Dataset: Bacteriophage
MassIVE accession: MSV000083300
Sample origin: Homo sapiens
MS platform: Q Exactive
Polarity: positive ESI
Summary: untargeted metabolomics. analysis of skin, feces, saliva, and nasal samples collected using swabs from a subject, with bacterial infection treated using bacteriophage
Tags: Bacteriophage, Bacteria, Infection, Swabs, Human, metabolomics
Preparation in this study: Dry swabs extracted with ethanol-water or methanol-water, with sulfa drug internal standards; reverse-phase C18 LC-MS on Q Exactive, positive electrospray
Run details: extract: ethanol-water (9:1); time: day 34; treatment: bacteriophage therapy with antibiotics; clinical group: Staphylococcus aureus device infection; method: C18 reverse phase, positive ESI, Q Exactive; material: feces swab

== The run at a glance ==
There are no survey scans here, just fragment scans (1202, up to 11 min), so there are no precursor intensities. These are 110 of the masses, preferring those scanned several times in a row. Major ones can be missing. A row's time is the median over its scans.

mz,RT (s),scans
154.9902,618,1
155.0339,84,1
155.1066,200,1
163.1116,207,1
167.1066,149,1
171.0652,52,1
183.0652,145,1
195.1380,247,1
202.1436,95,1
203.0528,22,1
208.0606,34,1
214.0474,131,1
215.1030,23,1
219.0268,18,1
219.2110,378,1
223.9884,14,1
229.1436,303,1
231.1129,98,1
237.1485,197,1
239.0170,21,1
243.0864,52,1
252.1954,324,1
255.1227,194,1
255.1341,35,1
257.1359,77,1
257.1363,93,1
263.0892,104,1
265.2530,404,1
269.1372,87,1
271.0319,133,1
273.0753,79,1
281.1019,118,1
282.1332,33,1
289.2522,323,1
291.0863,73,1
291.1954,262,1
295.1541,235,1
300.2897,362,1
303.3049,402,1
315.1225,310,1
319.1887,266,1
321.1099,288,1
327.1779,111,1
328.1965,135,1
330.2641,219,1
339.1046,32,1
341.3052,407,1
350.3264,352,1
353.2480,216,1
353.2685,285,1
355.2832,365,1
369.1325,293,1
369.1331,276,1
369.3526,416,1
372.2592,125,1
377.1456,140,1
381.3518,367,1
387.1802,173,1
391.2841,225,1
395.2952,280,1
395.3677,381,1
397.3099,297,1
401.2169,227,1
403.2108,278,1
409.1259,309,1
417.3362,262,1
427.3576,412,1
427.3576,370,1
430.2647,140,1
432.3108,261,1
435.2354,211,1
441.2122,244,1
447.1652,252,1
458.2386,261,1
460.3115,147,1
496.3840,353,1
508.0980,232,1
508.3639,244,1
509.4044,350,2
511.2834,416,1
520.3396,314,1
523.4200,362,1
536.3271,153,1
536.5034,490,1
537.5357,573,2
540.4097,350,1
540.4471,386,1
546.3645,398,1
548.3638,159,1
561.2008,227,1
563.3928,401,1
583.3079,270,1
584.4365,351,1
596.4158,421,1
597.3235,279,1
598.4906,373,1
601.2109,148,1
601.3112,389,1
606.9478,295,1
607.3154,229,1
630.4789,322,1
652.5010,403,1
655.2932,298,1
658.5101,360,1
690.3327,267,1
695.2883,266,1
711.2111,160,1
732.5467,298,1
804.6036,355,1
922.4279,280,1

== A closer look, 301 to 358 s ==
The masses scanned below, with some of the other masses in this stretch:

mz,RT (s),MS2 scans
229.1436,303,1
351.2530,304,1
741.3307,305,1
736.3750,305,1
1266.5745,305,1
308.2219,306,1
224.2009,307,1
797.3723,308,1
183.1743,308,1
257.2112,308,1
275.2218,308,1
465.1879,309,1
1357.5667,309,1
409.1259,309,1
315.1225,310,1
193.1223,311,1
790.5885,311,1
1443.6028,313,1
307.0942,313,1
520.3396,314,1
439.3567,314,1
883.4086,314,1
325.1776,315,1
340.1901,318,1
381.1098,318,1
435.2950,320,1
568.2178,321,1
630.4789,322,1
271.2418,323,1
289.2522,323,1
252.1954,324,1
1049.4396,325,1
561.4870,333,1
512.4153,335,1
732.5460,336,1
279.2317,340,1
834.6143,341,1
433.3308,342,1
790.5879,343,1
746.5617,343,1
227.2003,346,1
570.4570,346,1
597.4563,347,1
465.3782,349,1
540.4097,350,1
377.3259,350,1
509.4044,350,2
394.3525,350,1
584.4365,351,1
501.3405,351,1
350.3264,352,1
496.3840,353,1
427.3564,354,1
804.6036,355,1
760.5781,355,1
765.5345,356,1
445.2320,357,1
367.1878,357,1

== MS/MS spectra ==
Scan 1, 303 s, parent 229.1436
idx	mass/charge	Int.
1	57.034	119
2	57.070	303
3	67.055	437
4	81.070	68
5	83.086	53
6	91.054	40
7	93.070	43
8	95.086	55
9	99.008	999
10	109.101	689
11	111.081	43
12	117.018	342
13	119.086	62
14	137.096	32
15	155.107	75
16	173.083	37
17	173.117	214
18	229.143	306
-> Likely formula C12H20O4 ([M+H]+, ion C12H21O4+). A better scan would help confirm this. Confidence 0.89.
Peak assignments: 229.143 = precursor | 173.117 = C9H17O3+ (loss of C3H4O) | 155.107 = C9H15O2+ (loss of C3H6O2) | 119.086 = C9H11+ | 117.018 = C4H5O4+ | 111.081 = C7H11O+ | 109.101 = C8H13+ | 99.008 = C4H3O3+ | 95.086 = C7H11+ | 93.070 = C7H9+ | 83.086 = C6H11+ | 81.070 = C6H9+ | 67.055 = C5H7+ | 57.070 = C4H9+ | 57.034 = C3H5O+

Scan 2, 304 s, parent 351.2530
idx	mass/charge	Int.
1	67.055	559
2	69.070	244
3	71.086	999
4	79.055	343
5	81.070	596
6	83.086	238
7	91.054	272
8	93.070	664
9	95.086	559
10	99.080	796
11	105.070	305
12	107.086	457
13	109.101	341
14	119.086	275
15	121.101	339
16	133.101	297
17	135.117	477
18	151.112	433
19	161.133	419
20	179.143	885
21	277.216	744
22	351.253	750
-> Composition C21H35O4+; not identified further. Confidence 1.00.
Peak assignments: 351.253 = precursor | 277.216 = C18H29O2+ (loss of C3H6O2) | 179.143 = C12H19O+ | 161.133 = C12H17+ | 151.112 = C10H15O+ | 135.117 = C10H15+ | 133.101 = C10H13+ | 121.101 = C9H13+ | 119.086 = C9H11+ | 109.101 = C8H13+ | 107.086 = C8H11+ | 105.070 = C8H9+ | 99.080 = C6H11O+ | 95.086 = C7H11+ | 93.070 = C7H9+ | 91.054 = C7H7+ | 83.086 = C6H11+ | 81.070 = C6H9+ | 79.055 = C6H7+ | 71.086 = C5H11+ | 69.070 = C5H9+ | 67.055 = C5H7+

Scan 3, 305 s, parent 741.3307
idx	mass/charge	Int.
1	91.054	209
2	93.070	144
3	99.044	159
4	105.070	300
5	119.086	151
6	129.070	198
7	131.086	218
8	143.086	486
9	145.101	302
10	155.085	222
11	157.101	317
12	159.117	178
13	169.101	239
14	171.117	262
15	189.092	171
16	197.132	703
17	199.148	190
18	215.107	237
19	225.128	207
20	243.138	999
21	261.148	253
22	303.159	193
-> Likely formula C34H54O16 ([M+Na]+, ion C34H54NaO16+). This ion alone may not settle the call. Confidence 0.72.
Peak assignments: 303.159 = C18H23O4+ | 261.148 = C16H21O3+ | 243.138 = C16H19O2+ | 225.128 = C16H17O+ | 215.107 = C14H15O2+ | 199.148 = C15H19+ | 197.132 = C15H17+ | 189.092 = C12H13O2+ | 171.117 = C13H15+ | 169.101 = C13H13+ | 159.117 = C12H15+ | 157.101 = C12H13+ | 155.085 = C12H11+ | 145.101 = C11H13+ | 143.086 = C11H11+ | 131.086 = C10H11+ | 129.070 = C10H9+ | 119.086 = C9H11+ | 105.070 = C8H9+ | 99.044 = C5H7O2+ | 93.070 = C7H9+ | 91.054 = C7H7+

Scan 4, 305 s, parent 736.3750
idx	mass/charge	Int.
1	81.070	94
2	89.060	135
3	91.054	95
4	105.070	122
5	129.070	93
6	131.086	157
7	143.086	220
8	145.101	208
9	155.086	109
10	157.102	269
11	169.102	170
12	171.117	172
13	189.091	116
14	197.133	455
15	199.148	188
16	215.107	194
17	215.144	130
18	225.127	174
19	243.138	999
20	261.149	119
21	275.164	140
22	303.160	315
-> Elutes with scan 3, and the two masses fit one molecule, C34H54O16, as [M+Na]+ there and [M+NH4]+ here. The ion is then C34H58NO16+.
Peak assignments: 303.160 = C18H23O4+ | 275.164 = C17H23O3+ | 261.149 = C16H21O3+ | 243.138 = C16H19O2+ | 225.127 = C16H17O+ | 215.144 = C15H19O+ | 215.107 = C14H15O2+ | 199.148 = C15H19+ | 197.133 = C15H17+ | 189.091 = C12H13O2+ | 171.117 = C13H15+ | 169.102 = C13H13+ | 157.102 = C12H13+ | 155.086 = C12H11+ | 145.101 = C11H13+ | 143.086 = C11H11+ | 131.086 = C10H11+ | 129.070 = C10H9+ | 105.070 = C8H9+ | 91.054 = C7H7+ | 89.060 = C4H9O2+ | 81.070 = C6H9+

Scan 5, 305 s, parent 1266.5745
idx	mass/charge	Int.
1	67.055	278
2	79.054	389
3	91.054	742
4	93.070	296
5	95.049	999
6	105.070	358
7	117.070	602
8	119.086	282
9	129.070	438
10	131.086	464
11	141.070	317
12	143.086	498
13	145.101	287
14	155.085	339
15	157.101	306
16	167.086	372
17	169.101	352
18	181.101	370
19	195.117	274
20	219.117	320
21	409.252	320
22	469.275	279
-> Small ions: 169.101 C13H13+, 157.101 C12H13+, 155.085 C12H11+, 145.101 C11H13+, 143.086 C11H11+, 141.070 C11H9+, 131.086 C10H11+, 129.070 C10H9+, 119.086 C9H11+, 117.070 C9H9+, 105.070 C8H9+, 95.049 C6H7O+, 93.070 C7H9+, 91.054 C7H7+, 79.054 C6H7+, 67.055 C5H7+. Possible markers: 91.054 (benzyl or tropylium). No confident formula. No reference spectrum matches.

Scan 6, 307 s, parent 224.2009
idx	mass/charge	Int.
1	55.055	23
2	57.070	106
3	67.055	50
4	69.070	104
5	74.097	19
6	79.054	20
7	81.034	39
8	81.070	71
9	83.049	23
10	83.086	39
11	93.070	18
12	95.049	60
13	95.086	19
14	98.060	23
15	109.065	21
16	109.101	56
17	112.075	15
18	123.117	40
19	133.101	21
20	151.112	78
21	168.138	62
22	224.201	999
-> Pellitorine, C14H25NO, [M+H]+, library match (level 2). SMILES CCCCCC=CC=CC(=O)NCC(C)C Isomers are not excluded.
Peak assignments: 224.201 = precursor | 168.138 = C10H18NO+ (loss of C4H8) | 151.112 = C10H15O+ (*C(=O)C=CC=CCCCCC) | 123.117 = C9H15+ (*C=CC=CCCCCC) | 109.101 = C8H13+ | 109.065 = C7H9O+ | 98.060 = C5H8NO+ | 95.049 = C6H7O+ | 93.070 = C7H9+ | 83.086 = C6H11+ | 83.049 = C5H7O+ | 81.070 = C6H9+ | 81.034 = C5H5O+ | 79.054 = C6H7+ | 74.097 = C4H12N+ (*NCC(C)C) | 69.070 = C5H9+ | 67.055 = C5H7+ | 57.070 = C4H9+ | 55.055 = C4H7+

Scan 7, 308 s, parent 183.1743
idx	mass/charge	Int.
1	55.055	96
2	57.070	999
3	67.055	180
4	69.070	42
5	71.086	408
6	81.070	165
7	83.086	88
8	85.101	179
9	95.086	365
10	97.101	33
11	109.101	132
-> Composition C12H23O+; not identified further. Confidence 1.00.
Peak assignments: 109.101 = C8H13+ (loss of C4H10O) | 95.086 = C7H11+ (loss of C5H12O) | 85.101 = C6H13+ (loss of C6H10O) | 83.086 = C6H11+ | 81.070 = C6H9+ | 71.086 = C5H11+ | 69.070 = C5H9+ | 67.055 = C5H7+ | 57.070 = C4H9+ | 55.055 = C4H7+

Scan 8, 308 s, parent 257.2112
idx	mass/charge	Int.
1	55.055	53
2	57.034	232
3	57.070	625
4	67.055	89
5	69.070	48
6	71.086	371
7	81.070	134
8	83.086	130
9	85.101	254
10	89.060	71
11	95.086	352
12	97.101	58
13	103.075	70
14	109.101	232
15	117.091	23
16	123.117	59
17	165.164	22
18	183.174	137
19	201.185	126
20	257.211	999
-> Composition C15H29O3+; not identified further. Confidence 1.00. Class: Glycerolipids.
Peak assignments: 257.211 = precursor | 201.185 = C12H25O2+ (loss of C3H4O) | 183.174 = C12H23O+ (loss of C3H6O2) | 123.117 = C9H15+ | 109.101 = C8H13+ | 103.075 = C5H11O2+ | 97.101 = C7H13+ | 95.086 = C7H11+ | 85.101 = C6H13+ | 83.086 = C6H11+ | 81.070 = C6H9+ | 71.086 = C5H11+ | 69.070 = C5H9+ | 67.055 = C5H7+ | 57.070 = C4H9+ | 57.034 = C3H5O+ | 55.055 = C4H7+

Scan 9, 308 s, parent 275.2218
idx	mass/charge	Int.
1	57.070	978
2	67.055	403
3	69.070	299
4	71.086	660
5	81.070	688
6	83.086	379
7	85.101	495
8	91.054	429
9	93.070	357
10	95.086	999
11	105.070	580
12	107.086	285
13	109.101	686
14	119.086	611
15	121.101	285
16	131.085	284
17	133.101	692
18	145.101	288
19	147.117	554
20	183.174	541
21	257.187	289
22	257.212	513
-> Likely formula C15H30O4 ([M+H]+, ion C15H31O4+). Confidence 0.91.
Peak assignments: 257.212 = C15H29O3+ (loss of H2O) | 183.174 = C12H23O+ (loss of C3H8O3) | 147.117 = C11H15+ | 145.101 = C11H13+ | 133.101 = C10H13+ | 131.085 = C10H11+ | 121.101 = C9H13+ | 119.086 = C9H11+ | 109.101 = C8H13+ | 107.086 = C8H11+ | 105.070 = C8H9+ | 95.086 = C7H11+ | 93.070 = C7H9+ | 91.054 = C7H7+ | 85.101 = C6H13+ | 83.086 = C6H11+ | 81.070 = C6H9+ | 71.086 = C5H11+ | 69.070 = C5H9+ | 67.055 = C5H7+ | 57.070 = C4H9+

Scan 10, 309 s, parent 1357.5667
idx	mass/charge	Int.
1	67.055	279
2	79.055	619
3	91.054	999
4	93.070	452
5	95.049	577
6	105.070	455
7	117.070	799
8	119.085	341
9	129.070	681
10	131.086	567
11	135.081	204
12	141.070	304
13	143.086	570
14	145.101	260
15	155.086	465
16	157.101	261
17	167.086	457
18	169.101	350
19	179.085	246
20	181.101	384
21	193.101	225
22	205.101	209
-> Small ions: 169.101 C13H13+, 157.101 C12H13+, 155.086 C12H11+, 145.101 C11H13+, 143.086 C11H11+, 141.070 C11H9+, 135.081 C9H11O+, 131.086 C10H11+, 129.070 C10H9+, 119.085 C9H11+, 117.070 C9H9+, 105.070 C8H9+, 95.049 C6H7O+, 93.070 C7H9+, 91.054 C7H7+, 79.055 C6H7+, 67.055 C5H7+. Possible markers: 91.054 (benzyl or tropylium). No confident formula. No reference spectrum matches.

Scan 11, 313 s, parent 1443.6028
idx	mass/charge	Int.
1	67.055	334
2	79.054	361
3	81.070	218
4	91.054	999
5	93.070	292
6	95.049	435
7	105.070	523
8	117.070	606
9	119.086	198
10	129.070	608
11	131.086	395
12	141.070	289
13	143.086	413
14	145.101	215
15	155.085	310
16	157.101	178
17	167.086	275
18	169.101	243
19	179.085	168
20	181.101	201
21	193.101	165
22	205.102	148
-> Small ions: 169.101 C13H13+, 157.101 C12H13+, 155.085 C12H11+, 145.101 C11H13+, 143.086 C11H11+, 141.070 C11H9+, 131.086 C10H11+, 129.070 C10H9+, 119.086 C9H11+, 117.070 C9H9+, 105.070 C8H9+, 95.049 C6H7O+, 93.070 C7H9+, 91.054 C7H7+, 81.070 C6H9+, 79.054 C6H7+, 67.055 C5H7+. Possible markers: 91.054 (benzyl or tropylium). No confident formula. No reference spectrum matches.

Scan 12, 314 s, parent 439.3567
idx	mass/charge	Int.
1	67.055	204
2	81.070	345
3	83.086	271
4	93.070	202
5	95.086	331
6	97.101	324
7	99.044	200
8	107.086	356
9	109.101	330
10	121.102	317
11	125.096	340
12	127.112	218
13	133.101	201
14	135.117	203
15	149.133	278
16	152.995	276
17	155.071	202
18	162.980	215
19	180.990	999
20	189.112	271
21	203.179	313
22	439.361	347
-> Composition C30H47O2+; not identified further. Confidence 0.97.
Peak assignments: 439.361 = precursor | 203.179 = C15H23+ | 149.133 = C11H17+ | 135.117 = C10H15+ | 133.101 = C10H13+ | 127.112 = C8H15O+ | 125.096 = C8H13O+ | 121.102 = C9H13+ | 109.101 = C8H13+ | 107.086 = C8H11+ | 99.044 = C5H7O2+ | 97.101 = C7H13+ | 95.086 = C7H11+ | 93.070 = C7H9+ | 83.086 = C6H11+ | 81.070 = C6H9+ | 67.055 = C5H7+

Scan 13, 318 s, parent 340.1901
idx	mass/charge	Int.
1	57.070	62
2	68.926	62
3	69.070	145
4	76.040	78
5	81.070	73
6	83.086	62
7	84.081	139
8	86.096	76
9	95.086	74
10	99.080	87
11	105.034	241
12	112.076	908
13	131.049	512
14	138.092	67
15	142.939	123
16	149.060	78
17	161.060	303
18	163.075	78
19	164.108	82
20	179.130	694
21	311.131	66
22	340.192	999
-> Composition C21H26NO3+; not identified further. Confidence 0.99. Class: Benzodioxoles.
Peak assignments: 340.192 = precursor | 179.130 = C11H17NO+• | 164.108 = C10H14NO+ | 163.075 = C10H11O2+ | 161.060 = C10H9O2+ | 149.060 = C9H9O2+ | 138.092 = C8H12NO+ | 131.049 = C9H7O+ | 112.076 = C6H10NO+ | 105.034 = C7H5O+ | 99.080 = C6H11O+ | 95.086 = C7H11+ | 86.096 = C5H12N+ | 84.081 = C5H10N+ | 83.086 = C6H11+ | 81.070 = C6H9+ | 76.040 = C2H6NO2+ | 69.070 = C5H9+ | 57.070 = C4H9+

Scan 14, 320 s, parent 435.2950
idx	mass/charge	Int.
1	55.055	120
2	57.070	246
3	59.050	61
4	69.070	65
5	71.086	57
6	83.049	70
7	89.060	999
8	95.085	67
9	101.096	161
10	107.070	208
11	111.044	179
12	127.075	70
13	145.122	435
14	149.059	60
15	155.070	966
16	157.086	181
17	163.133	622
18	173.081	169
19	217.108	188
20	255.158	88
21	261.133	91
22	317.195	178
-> Level 2: Bis[2-(2-butoxyethoxy)ethyl] hexandioate | C22H42O8 | [M+H]+ | CCCCOCCOCCOC(=O)CCCCC(=O)OCCOCCOCCCC.
Peak assignments: 317.195 = C16H29O6+ (*CCOC(=O)CCCCC(=O)OCCOCCOCCCC) | 261.133 = C12H21O6+ | 217.108 = C10H17O5+ | 173.081 = C8H13O4+ | 163.133 = C8H19O3+ (*OCCOCCOCCCC) | 157.086 = C8H13O3+ | 155.070 = C8H11O3+ | 145.122 = C8H17O2+ (*CCOCCOCCCC) | 127.075 = C7H11O2+ | 111.044 = C6H7O2+ | 107.070 = C4H11O3+ | 101.096 = C6H13O+ (*CCOCCCC) | 89.060 = C4H9O2+ | 83.049 = C5H7O+ | 59.050 = C3H7O+ | 57.070 = C4H9+ (*CCCC) | 55.055 = C4H7+

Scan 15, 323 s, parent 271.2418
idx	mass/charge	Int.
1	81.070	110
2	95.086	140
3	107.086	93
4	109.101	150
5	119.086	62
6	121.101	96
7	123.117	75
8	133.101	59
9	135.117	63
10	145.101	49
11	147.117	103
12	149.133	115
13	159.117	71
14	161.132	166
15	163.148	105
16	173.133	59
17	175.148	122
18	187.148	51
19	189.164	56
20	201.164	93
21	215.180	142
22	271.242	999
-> Composition C20H31+; not identified further. Confidence 1.00.
Peak assignments: 271.242 = precursor | 215.180 = C16H23+ (loss of C4H8) | 201.164 = C15H21+ (loss of C5H10) | 189.164 = C14H21+ (loss of C6H10) | 187.148 = C14H19+ (loss of C6H12) | 175.148 = C13H19+ (loss of C7H12) | 173.133 = C13H17+ (loss of C7H14) | 163.148 = C12H19+ | 161.132 = C12H17+ | 159.117 = C12H15+ | 149.133 = C11H17+ | 147.117 = C11H15+ | 145.101 = C11H13+ | 135.117 = C10H15+ | 133.101 = C10H13+ | 123.117 = C9H15+ | 121.101 = C9H13+ | 119.086 = C9H11+ | 109.101 = C8H13+ | 107.086 = C8H11+ | 95.086 = C7H11+ | 81.070 = C6H9+

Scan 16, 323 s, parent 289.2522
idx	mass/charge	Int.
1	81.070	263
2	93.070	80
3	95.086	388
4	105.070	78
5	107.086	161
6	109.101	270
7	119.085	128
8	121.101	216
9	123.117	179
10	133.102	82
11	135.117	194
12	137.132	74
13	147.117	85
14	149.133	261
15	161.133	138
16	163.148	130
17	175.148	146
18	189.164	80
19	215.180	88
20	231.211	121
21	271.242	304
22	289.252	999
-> Likely formula C20H32O ([M+H]+, ion C20H33O+). Confidence 0.82.
Peak assignments: 289.252 = precursor | 271.242 = C20H31+ (loss of H2O) | 231.211 = C17H27+ (loss of C3H6O) | 215.180 = C16H23+ (loss of C4H10O) | 189.164 = C14H21+ | 175.148 = C13H19+ | 163.148 = C12H19+ | 161.133 = C12H17+ | 149.133 = C11H17+ | 147.117 = C11H15+ | 137.132 = C10H17+ | 135.117 = C10H15+ | 133.102 = C10H13+ | 123.117 = C9H15+ | 121.101 = C9H13+ | 119.085 = C9H11+ | 109.101 = C8H13+ | 107.086 = C8H11+ | 105.070 = C8H9+ | 95.086 = C7H11+ | 93.070 = C7H9+ | 81.070 = C6H9+

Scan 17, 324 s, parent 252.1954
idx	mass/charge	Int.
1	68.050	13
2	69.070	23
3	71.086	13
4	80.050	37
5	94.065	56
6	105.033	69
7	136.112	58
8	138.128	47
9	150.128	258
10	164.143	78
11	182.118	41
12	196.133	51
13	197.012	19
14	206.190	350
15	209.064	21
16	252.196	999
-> Composition C15H26NO2+; not identified further. Confidence 1.00.
Peak assignments: 252.196 = precursor | 206.190 = C14H24N+ (loss of CH2O2) | 196.133 = C11H18NO2+ (loss of C4H8) | 182.118 = C10H16NO2+ (loss of C5H10) | 164.143 = C11H18N+ (loss of C4H8O2) | 150.128 = C10H16N+ | 138.128 = C9H16N+ | 136.112 = C9H14N+ | 105.033 = C7H5O+ | 94.065 = C6H8N+ | 80.050 = C5H6N+ | 69.070 = C5H9+

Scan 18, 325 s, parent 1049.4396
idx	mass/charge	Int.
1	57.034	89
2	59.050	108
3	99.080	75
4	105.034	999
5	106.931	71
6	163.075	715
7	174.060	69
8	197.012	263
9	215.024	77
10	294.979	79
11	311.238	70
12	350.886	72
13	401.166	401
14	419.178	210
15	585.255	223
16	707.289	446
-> Small ions: 99.080 C6H11O+, 59.050 C3H7O+, 57.034 C3H5O+. No confident formula. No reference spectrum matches.

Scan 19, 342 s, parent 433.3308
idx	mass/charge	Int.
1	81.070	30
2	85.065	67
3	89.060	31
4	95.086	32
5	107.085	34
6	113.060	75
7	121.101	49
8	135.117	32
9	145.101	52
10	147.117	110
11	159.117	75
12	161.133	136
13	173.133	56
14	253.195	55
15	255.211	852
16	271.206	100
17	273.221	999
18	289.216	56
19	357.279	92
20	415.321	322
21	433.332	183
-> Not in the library, but it fragments like Tigogenin (CC1CCC2(OC1)OC1CC3C4CCC5CC(O)CCC5(C)C4CCC3(C)C1C2C) offset by +15.9949 = +O. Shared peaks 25, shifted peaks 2. Formula C27H44O4, [M+H]+. Treat the relationship as a lead only.
Peak assignments: 433.332 = precursor | 289.216 = C19H29O2+ | 273.221 = C19H29O+ | 271.206 = C19H27O+ | 255.211 = C19H27+ | 173.133 = C13H17+ | 161.133 = C12H17+ | 159.117 = C12H15+ | 147.117 = C11H15+ | 145.101 = C11H13+ | 135.117 = C10H15+ | 121.101 = C9H13+ | 107.085 = C8H11+ | 95.086 = C7H11+ | 85.065 = C5H9O+ | 81.070 = C6H9+

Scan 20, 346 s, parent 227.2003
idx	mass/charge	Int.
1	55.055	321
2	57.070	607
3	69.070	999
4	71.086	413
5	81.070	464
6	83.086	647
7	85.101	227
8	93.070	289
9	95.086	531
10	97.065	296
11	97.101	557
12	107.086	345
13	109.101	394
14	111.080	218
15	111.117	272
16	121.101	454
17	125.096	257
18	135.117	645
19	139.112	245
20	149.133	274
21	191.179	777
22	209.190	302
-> Composition C14H27O2+; not identified further. Confidence 1.00.
Peak assignments: 209.190 = C14H25O+ (loss of H2O) | 191.179 = C14H23+ (loss of 2 H2O) | 149.133 = C11H17+ | 139.112 = C9H15O+ (loss of C5H12O) | 125.096 = C8H13O+ | 121.101 = C9H13+ | 111.117 = C8H15+ | 111.080 = C7H11O+ | 109.101 = C8H13+ | 107.086 = C8H11+ | 97.101 = C7H13+ | 97.065 = C6H9O+ | 95.086 = C7H11+ | 93.070 = C7H9+ | 85.101 = C6H13+ | 83.086 = C6H11+ | 81.070 = C6H9+ | 71.086 = C5H11+ | 69.070 = C5H9+ | 57.070 = C4H9+ | 55.055 = C4H7+

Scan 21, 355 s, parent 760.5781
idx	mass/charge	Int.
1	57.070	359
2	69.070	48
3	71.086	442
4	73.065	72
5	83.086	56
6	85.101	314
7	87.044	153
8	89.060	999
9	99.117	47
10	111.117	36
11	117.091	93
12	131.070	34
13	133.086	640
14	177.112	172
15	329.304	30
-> [M+NH4]+ of C38H78O13; a weak lead is CCCCCCCCCCCCCCOCCOCCOCCOCCOCCOCCOCCOCCOCCOCCOCCOCCO or something close to it. Confidence 0.53. Class: Organooxygen compounds.
Peak assignments: 177.112 = C8H17O4+ | 133.086 = C6H13O3+ | 117.091 = C6H13O2+ | 99.117 = C7H15+ | 89.060 = C4H9O2+ | 87.044 = C4H7O2+ | 85.101 = C6H13+ | 83.086 = C6H11+ | 73.065 = C4H9O+ | 71.086 = C5H11+ | 69.070 = C5H9+ | 57.070 = C4H9+

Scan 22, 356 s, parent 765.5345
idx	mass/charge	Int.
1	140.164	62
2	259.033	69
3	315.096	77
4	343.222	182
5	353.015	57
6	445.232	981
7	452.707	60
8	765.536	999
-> Appears at about the same time as scan 21, and the two masses fit one molecule, C38H78O13, as [M+NH4]+ there and [M+Na]+ here. The ion is then C38H78NaO13+.

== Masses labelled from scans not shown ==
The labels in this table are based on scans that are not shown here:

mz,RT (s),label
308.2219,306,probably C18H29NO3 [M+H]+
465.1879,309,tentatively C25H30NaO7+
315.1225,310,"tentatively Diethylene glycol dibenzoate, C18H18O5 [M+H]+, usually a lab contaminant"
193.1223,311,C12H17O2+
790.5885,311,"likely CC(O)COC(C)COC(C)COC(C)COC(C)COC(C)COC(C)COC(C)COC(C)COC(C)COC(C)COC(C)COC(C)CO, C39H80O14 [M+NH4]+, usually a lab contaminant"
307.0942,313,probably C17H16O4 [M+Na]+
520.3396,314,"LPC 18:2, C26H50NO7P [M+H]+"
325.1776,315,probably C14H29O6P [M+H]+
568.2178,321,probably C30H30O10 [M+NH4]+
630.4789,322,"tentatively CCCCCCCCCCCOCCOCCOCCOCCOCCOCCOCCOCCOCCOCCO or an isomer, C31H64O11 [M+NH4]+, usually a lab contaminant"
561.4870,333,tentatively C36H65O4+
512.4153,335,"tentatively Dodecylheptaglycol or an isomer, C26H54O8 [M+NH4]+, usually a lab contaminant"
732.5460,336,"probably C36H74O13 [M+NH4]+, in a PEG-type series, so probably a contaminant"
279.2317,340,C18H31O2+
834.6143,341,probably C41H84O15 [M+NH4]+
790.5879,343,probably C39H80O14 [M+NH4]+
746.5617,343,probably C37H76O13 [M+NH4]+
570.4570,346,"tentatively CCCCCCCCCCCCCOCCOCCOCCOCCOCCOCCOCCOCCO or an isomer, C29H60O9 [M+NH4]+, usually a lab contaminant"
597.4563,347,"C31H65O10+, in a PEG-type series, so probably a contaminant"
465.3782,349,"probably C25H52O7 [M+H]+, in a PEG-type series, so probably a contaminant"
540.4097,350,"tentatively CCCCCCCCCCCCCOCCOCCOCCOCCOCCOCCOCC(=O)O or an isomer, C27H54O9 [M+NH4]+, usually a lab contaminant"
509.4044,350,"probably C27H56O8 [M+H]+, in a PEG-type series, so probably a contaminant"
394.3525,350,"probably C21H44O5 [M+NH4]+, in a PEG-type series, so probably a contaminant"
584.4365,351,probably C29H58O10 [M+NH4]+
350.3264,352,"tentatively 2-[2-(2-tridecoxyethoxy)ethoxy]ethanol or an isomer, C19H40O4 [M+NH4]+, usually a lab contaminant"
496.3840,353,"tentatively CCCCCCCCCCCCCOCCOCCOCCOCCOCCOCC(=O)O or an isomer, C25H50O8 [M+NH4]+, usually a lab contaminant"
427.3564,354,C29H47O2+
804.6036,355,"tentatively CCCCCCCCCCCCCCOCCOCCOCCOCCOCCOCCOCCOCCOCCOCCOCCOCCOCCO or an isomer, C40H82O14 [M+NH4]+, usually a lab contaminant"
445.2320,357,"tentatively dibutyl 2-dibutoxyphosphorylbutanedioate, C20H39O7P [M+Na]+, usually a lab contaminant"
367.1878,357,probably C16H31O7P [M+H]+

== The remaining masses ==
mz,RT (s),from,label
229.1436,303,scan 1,probably C12H20O4 [M+H]+
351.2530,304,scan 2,C21H35O4+
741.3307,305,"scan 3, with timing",probably [M+Na]+ of the molecule that gives 736.3750 (C34H54O16)
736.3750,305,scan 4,probably C34H54O16 [M+NH4]+
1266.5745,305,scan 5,unknown
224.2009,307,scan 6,"putatively Pellitorine, C14H25NO [M+H]+"
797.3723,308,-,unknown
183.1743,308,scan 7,C12H23O+
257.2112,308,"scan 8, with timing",probably [M+H-H2O]+ of the molecule that gives 275.2218 (C15H30O4)
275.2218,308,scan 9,probably C15H30O4 [M+H]+
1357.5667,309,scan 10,unknown
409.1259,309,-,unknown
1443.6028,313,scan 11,unknown
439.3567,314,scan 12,C30H47O2+
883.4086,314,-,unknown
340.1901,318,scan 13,C21H26NO3+
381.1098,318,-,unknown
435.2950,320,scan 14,"putatively Bis[2-(2-butoxyethoxy)ethyl] hexandioate, C22H42O8 [M+H]+, usually a lab contaminant"
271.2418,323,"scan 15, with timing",probably [M+H-H2O]+ of the molecule that gives 289.2522 (C20H32O)
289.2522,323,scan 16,probably C20H32O [M+H]+
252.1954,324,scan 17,C15H26NO2+
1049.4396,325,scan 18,unknown
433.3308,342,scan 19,probably C27H44O4 [M+H]+
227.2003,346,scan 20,C14H27O2+
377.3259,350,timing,"probably [M+H]+ of the molecule that gives 394.3525 (C21H44O5), in a PEG-type series, so probably a contaminant"
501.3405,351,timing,"probably [M+Na]+ of the molecule that gives 496.3840 (tentatively CCCCCCCCCCCCCOCCOCCOCCOCCOCCOCC(=O)O or an isomer), usually a lab contaminant"
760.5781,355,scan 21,"tentatively CCCCCCCCCCCCCCOCCOCCOCCOCCOCCOCCOCCOCCOCCOCCOCCOCCO or an isomer, C38H78O13 [M+NH4]+, usually a lab contaminant"
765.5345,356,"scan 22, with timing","probably [M+Na]+ of the molecule that gives 760.5781 (C38H78O13), usually a lab contaminant"

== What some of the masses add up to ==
- At 305 s, 2 masses probably come from one molecule, C34H54O16: 736.3750 [M+NH4]+ and 741.3307 [M+Na]+.
- At 308 s, 2 masses probably come from one molecule, C15H30O4: 275.2218 [M+H]+ and 257.2112 [M+H-H2O]+.
- At 323 s, 2 masses probably come from one molecule, C20H32O: 289.2522 [M+H]+ and 271.2418 [M+H-H2O]+.
- At 350 s, 2 masses probably come from one molecule, C21H44O5, in a PEG-type series, so probably a contaminant: 394.3525 [M+NH4]+ and 377.3259 [M+H]+.
- At 353 s, 2 masses probably come from one molecule, tentatively CCCCCCCCCCCCCOCCOCCOCCOCCOCCOCC(=O)O or an isomer (C25H50O8), usually a lab contaminant: 496.3840 [M+NH4]+ and 501.3405 [M+Na]+.
- At 355 s, 2 masses probably come from one molecule, tentatively CCCCCCCCCCCCCCOCCOCCOCCOCCOCCOCCOCCOCCOCCOCCOCCOCCO or an isomer (C38H78O13), usually a lab contaminant: 760.5781 [M+NH4]+ and 765.5345 [M+Na]+.